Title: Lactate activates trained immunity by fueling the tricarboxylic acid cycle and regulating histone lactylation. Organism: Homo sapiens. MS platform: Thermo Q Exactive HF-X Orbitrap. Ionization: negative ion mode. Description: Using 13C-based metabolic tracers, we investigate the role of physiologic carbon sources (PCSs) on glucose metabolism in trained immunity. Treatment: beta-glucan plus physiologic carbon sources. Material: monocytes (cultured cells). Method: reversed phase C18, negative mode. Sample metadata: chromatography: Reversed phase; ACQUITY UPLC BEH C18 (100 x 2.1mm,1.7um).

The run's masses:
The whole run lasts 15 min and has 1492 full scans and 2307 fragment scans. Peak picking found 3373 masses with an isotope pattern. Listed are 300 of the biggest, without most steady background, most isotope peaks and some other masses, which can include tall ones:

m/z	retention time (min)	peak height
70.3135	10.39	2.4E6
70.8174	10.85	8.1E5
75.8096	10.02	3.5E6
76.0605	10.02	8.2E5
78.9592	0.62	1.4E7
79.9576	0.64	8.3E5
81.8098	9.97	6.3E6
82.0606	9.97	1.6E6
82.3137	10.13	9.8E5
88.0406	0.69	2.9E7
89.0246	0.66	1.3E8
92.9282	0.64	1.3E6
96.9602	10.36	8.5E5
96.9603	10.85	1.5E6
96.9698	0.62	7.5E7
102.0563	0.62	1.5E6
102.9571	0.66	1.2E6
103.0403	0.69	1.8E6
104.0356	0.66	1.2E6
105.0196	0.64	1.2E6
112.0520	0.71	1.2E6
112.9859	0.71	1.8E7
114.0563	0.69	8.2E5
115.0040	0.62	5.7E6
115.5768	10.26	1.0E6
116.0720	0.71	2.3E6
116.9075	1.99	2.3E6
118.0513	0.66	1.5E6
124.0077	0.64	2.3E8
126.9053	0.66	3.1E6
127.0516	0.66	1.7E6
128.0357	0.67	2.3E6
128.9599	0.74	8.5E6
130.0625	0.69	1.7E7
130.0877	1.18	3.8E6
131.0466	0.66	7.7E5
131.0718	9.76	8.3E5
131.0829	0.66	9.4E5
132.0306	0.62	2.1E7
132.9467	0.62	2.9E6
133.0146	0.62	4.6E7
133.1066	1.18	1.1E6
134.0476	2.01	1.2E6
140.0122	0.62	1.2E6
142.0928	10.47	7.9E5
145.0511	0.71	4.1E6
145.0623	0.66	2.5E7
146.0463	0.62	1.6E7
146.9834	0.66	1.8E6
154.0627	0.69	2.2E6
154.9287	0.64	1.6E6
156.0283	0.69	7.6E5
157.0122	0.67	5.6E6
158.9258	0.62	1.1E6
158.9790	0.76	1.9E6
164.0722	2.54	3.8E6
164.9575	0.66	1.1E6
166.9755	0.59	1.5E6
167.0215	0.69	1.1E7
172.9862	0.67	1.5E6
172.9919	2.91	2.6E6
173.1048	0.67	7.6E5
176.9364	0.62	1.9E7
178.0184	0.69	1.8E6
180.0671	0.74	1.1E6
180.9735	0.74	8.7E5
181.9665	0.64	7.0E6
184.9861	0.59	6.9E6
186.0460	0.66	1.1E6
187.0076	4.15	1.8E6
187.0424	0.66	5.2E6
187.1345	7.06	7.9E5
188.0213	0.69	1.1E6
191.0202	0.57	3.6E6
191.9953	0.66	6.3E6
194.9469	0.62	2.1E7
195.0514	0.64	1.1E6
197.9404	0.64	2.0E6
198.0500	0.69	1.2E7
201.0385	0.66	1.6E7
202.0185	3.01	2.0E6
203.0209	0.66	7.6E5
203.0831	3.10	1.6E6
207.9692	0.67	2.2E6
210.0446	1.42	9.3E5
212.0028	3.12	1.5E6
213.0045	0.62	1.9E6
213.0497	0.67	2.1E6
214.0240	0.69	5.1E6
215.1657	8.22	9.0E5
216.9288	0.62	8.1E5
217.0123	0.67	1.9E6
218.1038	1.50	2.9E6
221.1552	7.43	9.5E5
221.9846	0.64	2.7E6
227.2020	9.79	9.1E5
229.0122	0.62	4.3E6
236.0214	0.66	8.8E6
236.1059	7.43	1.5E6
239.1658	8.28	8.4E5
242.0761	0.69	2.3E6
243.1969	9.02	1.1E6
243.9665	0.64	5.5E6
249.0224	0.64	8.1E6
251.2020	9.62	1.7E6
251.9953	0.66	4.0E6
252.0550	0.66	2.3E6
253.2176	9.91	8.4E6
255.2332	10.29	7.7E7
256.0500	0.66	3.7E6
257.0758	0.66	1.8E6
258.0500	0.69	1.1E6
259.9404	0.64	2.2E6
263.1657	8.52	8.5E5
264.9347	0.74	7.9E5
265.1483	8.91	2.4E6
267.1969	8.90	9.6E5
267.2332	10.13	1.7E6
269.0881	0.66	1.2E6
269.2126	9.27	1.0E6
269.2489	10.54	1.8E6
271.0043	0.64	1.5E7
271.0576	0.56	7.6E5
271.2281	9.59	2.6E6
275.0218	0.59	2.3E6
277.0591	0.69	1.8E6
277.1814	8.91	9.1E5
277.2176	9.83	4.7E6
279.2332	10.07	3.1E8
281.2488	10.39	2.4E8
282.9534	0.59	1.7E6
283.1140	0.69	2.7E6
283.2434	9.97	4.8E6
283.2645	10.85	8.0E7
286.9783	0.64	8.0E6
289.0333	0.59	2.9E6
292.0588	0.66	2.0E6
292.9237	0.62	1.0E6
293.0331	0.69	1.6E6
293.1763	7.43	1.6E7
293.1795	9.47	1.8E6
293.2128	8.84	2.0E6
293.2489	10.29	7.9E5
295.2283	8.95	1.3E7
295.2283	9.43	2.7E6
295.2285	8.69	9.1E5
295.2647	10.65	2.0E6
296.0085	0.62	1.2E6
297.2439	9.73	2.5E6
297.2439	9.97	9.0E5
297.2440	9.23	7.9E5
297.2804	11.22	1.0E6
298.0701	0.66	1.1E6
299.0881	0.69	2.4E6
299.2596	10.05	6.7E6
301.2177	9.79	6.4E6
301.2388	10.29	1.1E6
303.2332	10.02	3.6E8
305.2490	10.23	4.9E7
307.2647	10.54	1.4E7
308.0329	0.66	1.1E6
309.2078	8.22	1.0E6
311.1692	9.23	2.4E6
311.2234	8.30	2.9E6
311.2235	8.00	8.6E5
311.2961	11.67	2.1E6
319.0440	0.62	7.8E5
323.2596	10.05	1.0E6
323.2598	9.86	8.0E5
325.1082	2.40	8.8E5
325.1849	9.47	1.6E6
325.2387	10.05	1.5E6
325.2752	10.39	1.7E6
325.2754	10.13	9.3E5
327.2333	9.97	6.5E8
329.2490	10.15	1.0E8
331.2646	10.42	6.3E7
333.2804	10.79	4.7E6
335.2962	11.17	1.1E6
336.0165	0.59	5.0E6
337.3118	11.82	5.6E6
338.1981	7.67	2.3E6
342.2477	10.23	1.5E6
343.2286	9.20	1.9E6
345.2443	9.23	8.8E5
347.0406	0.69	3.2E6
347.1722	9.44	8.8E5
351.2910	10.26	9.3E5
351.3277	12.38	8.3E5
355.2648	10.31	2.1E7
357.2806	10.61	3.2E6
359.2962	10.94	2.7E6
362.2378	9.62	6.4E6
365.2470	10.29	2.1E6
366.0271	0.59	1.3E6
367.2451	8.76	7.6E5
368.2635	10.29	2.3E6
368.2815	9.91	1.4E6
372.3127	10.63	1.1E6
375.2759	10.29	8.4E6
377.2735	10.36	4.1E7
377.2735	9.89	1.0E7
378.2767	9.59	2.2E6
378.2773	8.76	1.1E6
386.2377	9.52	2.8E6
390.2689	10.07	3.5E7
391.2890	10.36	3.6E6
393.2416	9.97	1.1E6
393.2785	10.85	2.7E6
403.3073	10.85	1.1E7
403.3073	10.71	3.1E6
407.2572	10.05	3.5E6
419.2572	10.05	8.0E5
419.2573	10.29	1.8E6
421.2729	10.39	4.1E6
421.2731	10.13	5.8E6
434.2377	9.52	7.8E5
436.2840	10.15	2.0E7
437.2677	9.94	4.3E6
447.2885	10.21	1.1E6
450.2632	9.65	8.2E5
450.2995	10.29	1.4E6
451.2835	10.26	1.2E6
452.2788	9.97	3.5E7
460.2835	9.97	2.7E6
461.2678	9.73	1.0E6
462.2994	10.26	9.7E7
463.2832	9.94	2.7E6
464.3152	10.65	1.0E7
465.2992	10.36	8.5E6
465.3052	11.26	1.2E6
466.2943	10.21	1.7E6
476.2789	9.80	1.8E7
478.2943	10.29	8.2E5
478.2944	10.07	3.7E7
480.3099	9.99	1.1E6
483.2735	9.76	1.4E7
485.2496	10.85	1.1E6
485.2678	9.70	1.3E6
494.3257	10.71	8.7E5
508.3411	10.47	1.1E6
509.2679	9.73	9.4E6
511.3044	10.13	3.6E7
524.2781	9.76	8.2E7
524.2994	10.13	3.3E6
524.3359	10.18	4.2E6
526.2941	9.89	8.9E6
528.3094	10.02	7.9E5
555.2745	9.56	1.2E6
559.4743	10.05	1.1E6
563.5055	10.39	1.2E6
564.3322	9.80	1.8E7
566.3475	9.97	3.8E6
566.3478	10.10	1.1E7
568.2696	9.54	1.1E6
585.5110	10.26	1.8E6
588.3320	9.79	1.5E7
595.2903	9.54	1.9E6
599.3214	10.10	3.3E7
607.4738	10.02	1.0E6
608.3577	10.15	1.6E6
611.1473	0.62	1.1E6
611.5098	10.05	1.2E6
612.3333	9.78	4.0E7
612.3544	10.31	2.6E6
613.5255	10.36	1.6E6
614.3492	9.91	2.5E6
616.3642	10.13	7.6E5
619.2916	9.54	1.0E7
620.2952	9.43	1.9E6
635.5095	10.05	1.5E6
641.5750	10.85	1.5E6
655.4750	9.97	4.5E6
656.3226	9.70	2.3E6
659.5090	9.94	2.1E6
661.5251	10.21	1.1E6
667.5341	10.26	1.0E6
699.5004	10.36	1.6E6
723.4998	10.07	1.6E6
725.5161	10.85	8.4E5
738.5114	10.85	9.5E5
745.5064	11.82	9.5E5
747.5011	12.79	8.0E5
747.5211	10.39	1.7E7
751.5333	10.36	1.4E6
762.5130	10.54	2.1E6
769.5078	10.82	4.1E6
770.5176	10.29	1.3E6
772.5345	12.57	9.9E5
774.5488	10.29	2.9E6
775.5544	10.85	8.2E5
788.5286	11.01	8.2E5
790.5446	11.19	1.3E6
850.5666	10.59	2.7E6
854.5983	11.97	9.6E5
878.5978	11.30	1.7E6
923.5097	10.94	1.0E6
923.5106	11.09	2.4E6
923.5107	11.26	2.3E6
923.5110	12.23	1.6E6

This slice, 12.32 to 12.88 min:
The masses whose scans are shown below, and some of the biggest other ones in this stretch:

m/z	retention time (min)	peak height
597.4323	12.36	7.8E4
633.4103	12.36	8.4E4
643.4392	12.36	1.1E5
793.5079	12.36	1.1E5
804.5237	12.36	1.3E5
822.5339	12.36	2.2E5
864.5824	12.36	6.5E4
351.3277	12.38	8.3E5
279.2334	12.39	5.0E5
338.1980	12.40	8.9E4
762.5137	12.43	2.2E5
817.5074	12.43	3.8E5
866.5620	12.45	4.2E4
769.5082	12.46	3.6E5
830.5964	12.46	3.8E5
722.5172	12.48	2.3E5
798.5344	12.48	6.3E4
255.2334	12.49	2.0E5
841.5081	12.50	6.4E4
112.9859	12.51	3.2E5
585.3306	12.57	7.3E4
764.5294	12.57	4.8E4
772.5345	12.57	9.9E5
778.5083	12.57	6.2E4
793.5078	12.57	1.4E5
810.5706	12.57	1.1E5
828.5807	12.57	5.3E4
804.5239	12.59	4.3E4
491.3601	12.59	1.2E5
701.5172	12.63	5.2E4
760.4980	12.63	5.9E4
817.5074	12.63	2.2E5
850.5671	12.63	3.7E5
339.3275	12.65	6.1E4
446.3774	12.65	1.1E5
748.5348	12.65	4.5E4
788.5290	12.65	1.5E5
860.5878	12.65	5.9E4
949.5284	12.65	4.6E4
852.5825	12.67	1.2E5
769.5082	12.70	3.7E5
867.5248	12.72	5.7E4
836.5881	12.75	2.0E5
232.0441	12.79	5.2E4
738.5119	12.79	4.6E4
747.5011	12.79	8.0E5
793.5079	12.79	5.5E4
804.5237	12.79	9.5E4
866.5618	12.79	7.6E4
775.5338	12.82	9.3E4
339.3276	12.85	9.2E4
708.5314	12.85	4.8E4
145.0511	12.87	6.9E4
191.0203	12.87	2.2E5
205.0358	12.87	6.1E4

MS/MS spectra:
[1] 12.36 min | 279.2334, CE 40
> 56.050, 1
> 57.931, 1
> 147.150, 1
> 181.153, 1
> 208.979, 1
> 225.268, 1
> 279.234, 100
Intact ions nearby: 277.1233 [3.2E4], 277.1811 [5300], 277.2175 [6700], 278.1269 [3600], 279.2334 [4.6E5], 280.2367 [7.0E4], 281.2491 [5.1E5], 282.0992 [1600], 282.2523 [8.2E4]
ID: Best ion formula, uncertain: C18H31O2-. May be an in-source fragment.

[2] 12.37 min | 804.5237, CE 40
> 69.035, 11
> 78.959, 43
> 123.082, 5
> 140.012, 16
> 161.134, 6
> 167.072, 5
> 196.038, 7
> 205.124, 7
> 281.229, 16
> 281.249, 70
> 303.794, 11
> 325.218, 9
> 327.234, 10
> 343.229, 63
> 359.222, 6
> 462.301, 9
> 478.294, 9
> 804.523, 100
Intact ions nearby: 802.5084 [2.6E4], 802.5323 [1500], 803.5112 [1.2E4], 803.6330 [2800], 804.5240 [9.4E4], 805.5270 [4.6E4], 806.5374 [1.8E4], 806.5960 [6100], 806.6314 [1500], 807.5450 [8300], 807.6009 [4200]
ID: Probably PE 40:7;O, C45H76NO9P, as [M-H]-.
Fragment ions: 804.523 = C45H75NO9P- precursor; 281.249 = C18H33O2-; 281.229 = C21H29-; 205.124 = C13H17O2-; 196.038 = C5H11NO5P-; 167.072 = C9H11O3-; 161.134 = C12H17-; 140.012 = C2H7NO4P-; 123.082 = C8H11O-; 78.959 = O3P-; 69.035 = C4H5O-

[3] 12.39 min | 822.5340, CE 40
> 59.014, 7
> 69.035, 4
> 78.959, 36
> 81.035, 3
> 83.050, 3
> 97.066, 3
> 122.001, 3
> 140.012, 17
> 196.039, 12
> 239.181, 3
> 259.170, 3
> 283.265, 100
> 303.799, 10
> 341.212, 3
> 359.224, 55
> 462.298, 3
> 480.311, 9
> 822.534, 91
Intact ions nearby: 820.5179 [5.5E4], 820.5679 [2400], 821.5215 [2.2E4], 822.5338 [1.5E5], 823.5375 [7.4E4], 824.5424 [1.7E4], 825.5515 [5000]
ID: Composition C45H77NO10P-; not identified further. Class: Glycerophospholipids.
Fragment ions: 822.534 = C45H77NO10P- precursor; 283.265 = C18H35O2-; 196.039 = C5H11NO5P-; 140.012 = C2H7NO4P-; 78.959 = O3P-; 69.035 = C4H5O-; 59.014 = C2H3O2-

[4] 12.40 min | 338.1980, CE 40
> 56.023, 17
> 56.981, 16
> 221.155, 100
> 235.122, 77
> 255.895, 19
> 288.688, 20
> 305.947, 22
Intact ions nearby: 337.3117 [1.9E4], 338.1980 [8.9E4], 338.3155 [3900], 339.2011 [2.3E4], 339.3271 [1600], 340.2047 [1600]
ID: Formula candidates: C18H28NO5-, score 0.35. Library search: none.

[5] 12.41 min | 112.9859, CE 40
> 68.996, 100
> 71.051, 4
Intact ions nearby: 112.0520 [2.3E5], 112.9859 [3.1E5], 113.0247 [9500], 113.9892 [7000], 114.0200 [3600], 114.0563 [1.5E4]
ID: [M-H]- of C2HF3O2; best candidate, uncertain: Trifluoroacetic acid, O=C(O)C(F)(F)F. A better scan would help confirm this.
Fragment ions: 68.996 = CF3- (CO2 lost)
Candidates for C2HF3O2 [M-H]-, with the chance of each: Trifluoroacetic acid, O=C(O)C(F)(F)F 0.51; 2,2-difluoro-2-hydroxyacetyl fluoride, O=C(F)C(O)(F)F 0.07; 3,3,4-trifluorodioxetane, FC1OOC1(F)F 0.03; something else 0.39

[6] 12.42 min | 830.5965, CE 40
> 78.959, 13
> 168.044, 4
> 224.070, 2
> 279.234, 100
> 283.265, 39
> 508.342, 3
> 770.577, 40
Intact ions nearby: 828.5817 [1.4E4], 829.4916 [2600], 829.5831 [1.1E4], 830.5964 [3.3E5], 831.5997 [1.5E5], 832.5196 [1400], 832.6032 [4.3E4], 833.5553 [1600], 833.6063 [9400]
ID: phosphatidylcholine; PC 18:0_18:2; C44H84NO8P; [M+HCOO]-.
Fragment ions: 283.265 = C18H35O2-; 279.234 = C18H31O2-; 78.959 = O3P-

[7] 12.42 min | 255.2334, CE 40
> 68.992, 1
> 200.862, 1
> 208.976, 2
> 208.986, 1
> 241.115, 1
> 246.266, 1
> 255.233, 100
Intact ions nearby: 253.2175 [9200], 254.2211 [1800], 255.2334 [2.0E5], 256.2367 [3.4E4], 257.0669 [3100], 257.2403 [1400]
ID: Best ion formula, uncertain: C16H31O2-. May be an in-source fragment.

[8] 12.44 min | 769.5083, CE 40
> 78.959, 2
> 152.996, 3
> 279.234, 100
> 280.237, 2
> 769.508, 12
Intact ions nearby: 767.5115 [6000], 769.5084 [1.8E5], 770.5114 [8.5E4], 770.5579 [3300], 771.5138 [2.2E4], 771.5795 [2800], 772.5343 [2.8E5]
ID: Likely formula C42H75O10P ([M-H]-, ion C42H74O10P-). Class: Glycerophospholipids.
Fragment ions: 769.508 = C42H74O10P- precursor; 279.234 = C18H31O2-

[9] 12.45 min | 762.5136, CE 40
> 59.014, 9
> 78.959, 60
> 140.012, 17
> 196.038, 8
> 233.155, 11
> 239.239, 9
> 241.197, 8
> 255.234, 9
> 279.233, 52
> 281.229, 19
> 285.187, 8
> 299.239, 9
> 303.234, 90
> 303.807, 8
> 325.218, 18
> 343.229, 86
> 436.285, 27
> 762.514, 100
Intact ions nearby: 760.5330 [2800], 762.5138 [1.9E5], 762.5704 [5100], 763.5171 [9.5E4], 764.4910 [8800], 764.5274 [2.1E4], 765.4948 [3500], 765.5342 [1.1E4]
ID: Fragments are those of a phosphatidylethanolamine. Mass fits PE 18:2_20:4, C43H74NO8P, as [M-H]-.
Fragment ions: 762.514 = C43H73NO8P- precursor; 303.234 = C20H31O2-; 299.239 = C21H31O-; 281.229 = C21H29-; 279.233 = C18H31O2-; 255.234 = C16H31O2-; 241.197 = C18H25-; 239.239 = C16H31O-; 233.155 = C15H21O2-; 196.038 = C5H11NO5P-; 140.012 = C2H7NO4P-; 78.959 = O3P-; 59.014 = C2H3O2-

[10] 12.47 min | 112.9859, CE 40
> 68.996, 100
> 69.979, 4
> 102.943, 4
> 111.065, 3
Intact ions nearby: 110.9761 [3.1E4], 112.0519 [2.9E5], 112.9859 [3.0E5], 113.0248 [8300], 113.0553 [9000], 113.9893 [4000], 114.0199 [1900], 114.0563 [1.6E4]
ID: [M-H]- of C2HF3O2; best candidate, uncertain: Trifluoroacetic acid, O=C(O)C(F)(F)F.
Fragment ions: 68.996 = CF3- (CO2 lost)
Candidates for C2HF3O2 [M-H]-, with the chance of each: Trifluoroacetic acid, O=C(O)C(F)(F)F 0.56; 2,2-difluoro-2-hydroxyacetyl fluoride, O=C(F)C(O)(F)F 0.09; 3,3,4-trifluorodioxetane, FC1OOC1(F)F 0.04; something else 0.31

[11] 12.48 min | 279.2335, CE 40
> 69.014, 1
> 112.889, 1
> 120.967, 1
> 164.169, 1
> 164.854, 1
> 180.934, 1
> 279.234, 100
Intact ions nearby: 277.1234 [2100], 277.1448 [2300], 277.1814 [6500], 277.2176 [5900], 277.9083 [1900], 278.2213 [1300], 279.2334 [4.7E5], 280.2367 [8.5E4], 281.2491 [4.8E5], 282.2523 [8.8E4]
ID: Best ion formula, uncertain: C18H31O2-. May be an in-source fragment.

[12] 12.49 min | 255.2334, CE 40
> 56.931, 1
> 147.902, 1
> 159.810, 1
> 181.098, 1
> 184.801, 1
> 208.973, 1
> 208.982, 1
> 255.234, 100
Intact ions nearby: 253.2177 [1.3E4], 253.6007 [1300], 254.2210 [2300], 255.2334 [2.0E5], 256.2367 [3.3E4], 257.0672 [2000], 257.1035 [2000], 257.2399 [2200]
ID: Best ion formula, uncertain: C16H31O2-. May be an in-source fragment.

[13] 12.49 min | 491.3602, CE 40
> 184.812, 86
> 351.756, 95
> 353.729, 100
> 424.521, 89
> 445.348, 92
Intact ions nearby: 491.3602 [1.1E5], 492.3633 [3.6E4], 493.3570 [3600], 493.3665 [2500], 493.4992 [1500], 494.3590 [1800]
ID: Best ion formula, uncertain: C26H51O8-. Much of the strong signal is not assigned to this ion.

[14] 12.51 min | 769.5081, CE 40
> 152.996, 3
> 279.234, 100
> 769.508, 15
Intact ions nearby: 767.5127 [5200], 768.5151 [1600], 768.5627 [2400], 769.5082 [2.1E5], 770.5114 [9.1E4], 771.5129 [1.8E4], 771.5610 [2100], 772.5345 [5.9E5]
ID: Likely formula C42H75O10P ([M-H]-, ion C42H74O10P-). Class: Glycerophospholipids.
Fragment ions: 769.508 = C42H74O10P- precursor; 279.234 = C18H31O2-

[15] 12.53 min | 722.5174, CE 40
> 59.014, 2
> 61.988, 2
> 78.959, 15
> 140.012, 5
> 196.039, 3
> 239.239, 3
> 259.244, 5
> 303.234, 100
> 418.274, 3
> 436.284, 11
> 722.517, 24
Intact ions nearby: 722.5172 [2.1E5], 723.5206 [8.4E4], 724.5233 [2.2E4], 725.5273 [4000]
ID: Likely formula C41H74NO7P ([M-H]-, ion C41H73NO7P-). Class: Glycerophospholipids.
Fragment ions: 722.517 = C41H73NO7P- precursor; 436.284 = C21H43NO6P-; 303.234 = C20H31O2-; 259.244 = C19H31-; 140.012 = C2H7NO4P-; 78.959 = O3P-

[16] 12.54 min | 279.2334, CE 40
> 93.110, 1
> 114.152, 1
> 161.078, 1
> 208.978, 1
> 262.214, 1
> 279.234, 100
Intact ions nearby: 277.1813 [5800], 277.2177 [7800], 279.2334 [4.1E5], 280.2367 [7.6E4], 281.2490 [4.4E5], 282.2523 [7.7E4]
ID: Best ion formula, uncertain: C18H31O2-. May be an in-source fragment.

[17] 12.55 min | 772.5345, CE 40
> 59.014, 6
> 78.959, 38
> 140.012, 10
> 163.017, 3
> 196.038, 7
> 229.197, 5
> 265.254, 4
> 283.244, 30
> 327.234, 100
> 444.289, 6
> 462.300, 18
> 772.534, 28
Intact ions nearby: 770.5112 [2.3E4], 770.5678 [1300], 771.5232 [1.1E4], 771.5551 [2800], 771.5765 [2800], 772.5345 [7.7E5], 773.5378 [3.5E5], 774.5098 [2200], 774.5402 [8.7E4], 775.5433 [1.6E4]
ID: Likely formula C45H76NO7P ([M-H]-, ion C45H75NO7P-). Class: Glycerophospholipids.
Fragment ions: 772.534 = C45H75NO7P- precursor; 444.289 = C23H43NO5P-; 283.244 = C21H31-; 229.197 = C17H25-; 196.038 = C5H11NO5P-; 140.012 = C2H7NO4P-; 78.959 = O3P-; 59.014 = C2H3O2-

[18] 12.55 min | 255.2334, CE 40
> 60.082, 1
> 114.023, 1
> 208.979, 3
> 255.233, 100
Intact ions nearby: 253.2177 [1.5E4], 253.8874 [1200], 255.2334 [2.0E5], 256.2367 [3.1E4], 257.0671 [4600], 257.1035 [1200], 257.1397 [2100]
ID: Best ion formula, uncertain: C16H31O2-. May be an in-source fragment.

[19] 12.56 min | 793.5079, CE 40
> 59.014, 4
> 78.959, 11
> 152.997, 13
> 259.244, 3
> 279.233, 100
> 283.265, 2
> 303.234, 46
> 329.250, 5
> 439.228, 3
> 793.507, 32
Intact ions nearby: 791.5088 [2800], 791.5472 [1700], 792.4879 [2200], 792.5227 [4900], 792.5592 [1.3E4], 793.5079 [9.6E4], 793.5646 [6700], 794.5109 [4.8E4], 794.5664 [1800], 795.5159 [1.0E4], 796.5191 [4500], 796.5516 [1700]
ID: Level 3: PG 18:2_20:4 | C44H75O10P | [M-H]-.
Fragment ions: 793.507 = C44H74O10P- precursor; 329.250 = C22H33O2-; 303.234 = C20H31O2-; 279.233 = C18H31O2-; 152.997 = C3H6O5P-; 78.959 = O3P-

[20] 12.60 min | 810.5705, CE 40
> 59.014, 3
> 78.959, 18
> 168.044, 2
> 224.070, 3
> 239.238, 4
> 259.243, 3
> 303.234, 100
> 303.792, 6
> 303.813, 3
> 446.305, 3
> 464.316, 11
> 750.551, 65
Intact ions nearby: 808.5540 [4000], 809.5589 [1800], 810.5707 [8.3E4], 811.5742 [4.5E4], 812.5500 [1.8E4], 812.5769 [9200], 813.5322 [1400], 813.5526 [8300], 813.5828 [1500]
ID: Likely formula C44H80NO7P ([M+HCOO]-, ion C45H81NO9P-). Class: Glycerophospholipids.
Fragment ions: 464.316 = C23H47NO6P-; 303.234 = C20H31O2-; 78.959 = O3P-

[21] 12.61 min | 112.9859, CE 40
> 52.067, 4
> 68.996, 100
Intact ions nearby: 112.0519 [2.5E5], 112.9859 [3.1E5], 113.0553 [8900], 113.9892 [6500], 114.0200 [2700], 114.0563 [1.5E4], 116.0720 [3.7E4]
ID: [M-H]- of C2HF3O2; best candidate, uncertain: Trifluoroacetic acid, O=C(O)C(F)(F)F. Class: Carboxylic acids and derivatives. A better scan would help confirm this.
Fragment ions: 68.996 = CF3- (CO2 lost)
Candidates for C2HF3O2 [M-H]-, with the chance of each: Trifluoroacetic acid, O=C(O)C(F)(F)F 0.51; 2,2-difluoro-2-hydroxyacetyl fluoride, O=C(F)C(O)(F)F 0.07; 3,3,4-trifluorodioxetane, FC1OOC1(F)F 0.03; something else 0.39

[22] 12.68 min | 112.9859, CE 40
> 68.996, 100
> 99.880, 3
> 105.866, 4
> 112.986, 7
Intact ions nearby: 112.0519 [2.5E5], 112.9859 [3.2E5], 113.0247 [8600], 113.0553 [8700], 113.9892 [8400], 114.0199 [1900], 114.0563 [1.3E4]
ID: [M-H]- of C2HF3O2; best candidate, uncertain: Trifluoroacetic acid, O=C(O)C(F)(F)F. Class: Carboxylic acids and derivatives.
Fragment ions: 112.986 = C2F3O2- precursor; 68.996 = CF3- (CO2 lost)
Candidates for C2HF3O2 [M-H]-, with the chance of each: Trifluoroacetic acid, O=C(O)C(F)(F)F 0.56; 2,2-difluoro-2-hydroxyacetyl fluoride, O=C(F)C(O)(F)F 0.09; 3,3,4-trifluorodioxetane, FC1OOC1(F)F 0.04; something else 0.31

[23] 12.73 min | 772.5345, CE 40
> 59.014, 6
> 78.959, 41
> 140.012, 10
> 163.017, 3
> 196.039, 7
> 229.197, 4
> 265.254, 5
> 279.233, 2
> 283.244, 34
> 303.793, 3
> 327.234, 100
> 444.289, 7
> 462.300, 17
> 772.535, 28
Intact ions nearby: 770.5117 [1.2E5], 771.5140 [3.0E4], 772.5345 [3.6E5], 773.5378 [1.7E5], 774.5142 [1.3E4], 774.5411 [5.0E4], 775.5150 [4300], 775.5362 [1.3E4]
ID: Likely formula C45H76NO7P ([M-H]-, ion C45H75NO7P-). Class: Glycerophospholipids.
Fragment ions: 772.535 = C45H75NO7P- precursor; 444.289 = C23H43NO5P-; 283.244 = C21H31-; 265.254 = C18H33O-; 229.197 = C17H25-; 196.039 = C5H11NO5P-; 140.012 = C2H7NO4P-; 78.959 = O3P-; 59.014 = C2H3O2-

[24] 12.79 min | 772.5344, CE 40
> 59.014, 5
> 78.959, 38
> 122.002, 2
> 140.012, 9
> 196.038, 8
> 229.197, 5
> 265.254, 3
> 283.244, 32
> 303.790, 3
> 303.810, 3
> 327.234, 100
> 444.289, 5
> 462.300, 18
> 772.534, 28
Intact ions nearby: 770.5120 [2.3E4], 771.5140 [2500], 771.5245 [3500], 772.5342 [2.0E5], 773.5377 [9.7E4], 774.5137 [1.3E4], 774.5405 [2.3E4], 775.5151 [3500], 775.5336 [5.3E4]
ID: Likely formula C45H76NO7P ([M-H]-, ion C45H75NO7P-). Class: Glycerophospholipids.
Fragment ions: 772.534 = C45H75NO7P- precursor; 444.289 = C23H43NO5P-; 283.244 = C21H31-; 229.197 = C17H25-; 196.038 = C5H11NO5P-; 140.012 = C2H7NO4P-; 78.959 = O3P-; 59.014 = C2H3O2-

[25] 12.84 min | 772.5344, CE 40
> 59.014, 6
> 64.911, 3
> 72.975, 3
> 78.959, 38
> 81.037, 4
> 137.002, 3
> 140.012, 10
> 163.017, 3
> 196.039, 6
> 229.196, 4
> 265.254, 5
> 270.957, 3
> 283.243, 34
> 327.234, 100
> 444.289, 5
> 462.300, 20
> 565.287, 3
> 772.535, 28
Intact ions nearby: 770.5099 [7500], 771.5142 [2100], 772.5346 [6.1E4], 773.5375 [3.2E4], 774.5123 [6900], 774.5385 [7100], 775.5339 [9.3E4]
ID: Likely formula C45H76NO7P ([M-H]-, ion C45H75NO7P-). Class: Glycerophospholipids.
Fragment ions: 772.535 = C45H75NO7P- precursor; 444.289 = C23H43NO5P-; 283.243 = C21H31-; 265.254 = C18H33O-; 196.039 = C5H11NO5P-; 140.012 = C2H7NO4P-; 78.959 = O3P-; 59.014 = C2H3O2-

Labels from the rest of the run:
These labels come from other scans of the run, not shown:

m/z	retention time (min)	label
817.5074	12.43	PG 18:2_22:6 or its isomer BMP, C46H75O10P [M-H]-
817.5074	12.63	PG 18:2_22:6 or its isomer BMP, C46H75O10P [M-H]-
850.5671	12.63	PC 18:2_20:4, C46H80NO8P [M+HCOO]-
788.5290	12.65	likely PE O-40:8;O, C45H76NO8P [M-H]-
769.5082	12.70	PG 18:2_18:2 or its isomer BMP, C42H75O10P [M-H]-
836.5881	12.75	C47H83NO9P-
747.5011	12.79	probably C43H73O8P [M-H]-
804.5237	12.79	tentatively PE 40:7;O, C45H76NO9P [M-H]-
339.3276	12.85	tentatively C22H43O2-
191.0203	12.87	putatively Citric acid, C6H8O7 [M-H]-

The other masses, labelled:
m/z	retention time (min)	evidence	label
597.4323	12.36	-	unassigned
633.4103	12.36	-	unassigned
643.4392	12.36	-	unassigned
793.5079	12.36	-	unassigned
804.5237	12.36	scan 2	likely PE 40:7;O, C45H76NO9P [M-H]-
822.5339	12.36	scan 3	C45H77NO10P-
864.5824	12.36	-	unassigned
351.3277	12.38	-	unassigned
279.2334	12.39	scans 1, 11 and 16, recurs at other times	tentatively C18H31O2- (perhaps background, or a peak's tail)
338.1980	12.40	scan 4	unassigned
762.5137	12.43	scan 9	PE 18:2_20:4, C43H74NO8P [M-H]-
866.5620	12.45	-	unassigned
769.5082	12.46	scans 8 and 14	probably C42H75O10P [M-H]-
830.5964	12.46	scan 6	PC 18:0_18:2, C44H84NO8P [M+HCOO]-
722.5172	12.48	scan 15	probably C41H74NO7P [M-H]-
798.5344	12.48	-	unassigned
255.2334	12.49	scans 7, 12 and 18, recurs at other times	tentatively C16H31O2- (perhaps background, or a peak's tail)
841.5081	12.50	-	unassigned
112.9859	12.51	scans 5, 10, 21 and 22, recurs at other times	tentatively Trifluoroacetic acid, C2HF3O2 [M-H]-, usually a lab contaminant (perhaps background, or a peak's tail)
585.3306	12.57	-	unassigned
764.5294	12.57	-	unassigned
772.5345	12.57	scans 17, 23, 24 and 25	probably C45H76NO7P [M-H]-
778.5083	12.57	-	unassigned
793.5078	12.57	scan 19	PG 18:2_20:4 or its isomer BMP, C44H75O10P [M-H]-
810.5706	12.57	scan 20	probably C44H80NO7P [M+HCOO]-
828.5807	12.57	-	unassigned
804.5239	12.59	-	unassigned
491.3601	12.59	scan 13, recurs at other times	tentatively C26H51O8- (the spectrum may be mixed) (perhaps background, or a peak's tail)
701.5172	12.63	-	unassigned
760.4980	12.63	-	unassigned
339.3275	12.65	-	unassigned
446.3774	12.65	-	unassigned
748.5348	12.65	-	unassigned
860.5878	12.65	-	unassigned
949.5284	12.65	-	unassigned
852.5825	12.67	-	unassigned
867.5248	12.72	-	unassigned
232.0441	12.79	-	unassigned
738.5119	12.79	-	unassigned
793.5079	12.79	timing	probably [M+HCOO]- of the molecule that gives 747.5011 (C43H73O8P)
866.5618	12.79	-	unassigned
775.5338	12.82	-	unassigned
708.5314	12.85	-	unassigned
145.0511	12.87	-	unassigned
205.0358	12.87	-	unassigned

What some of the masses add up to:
- At 12.79 min, 2 masses probably come from one molecule, C43H73O8P: 747.5011 [M-H]- and 793.5079 [M+HCOO]-.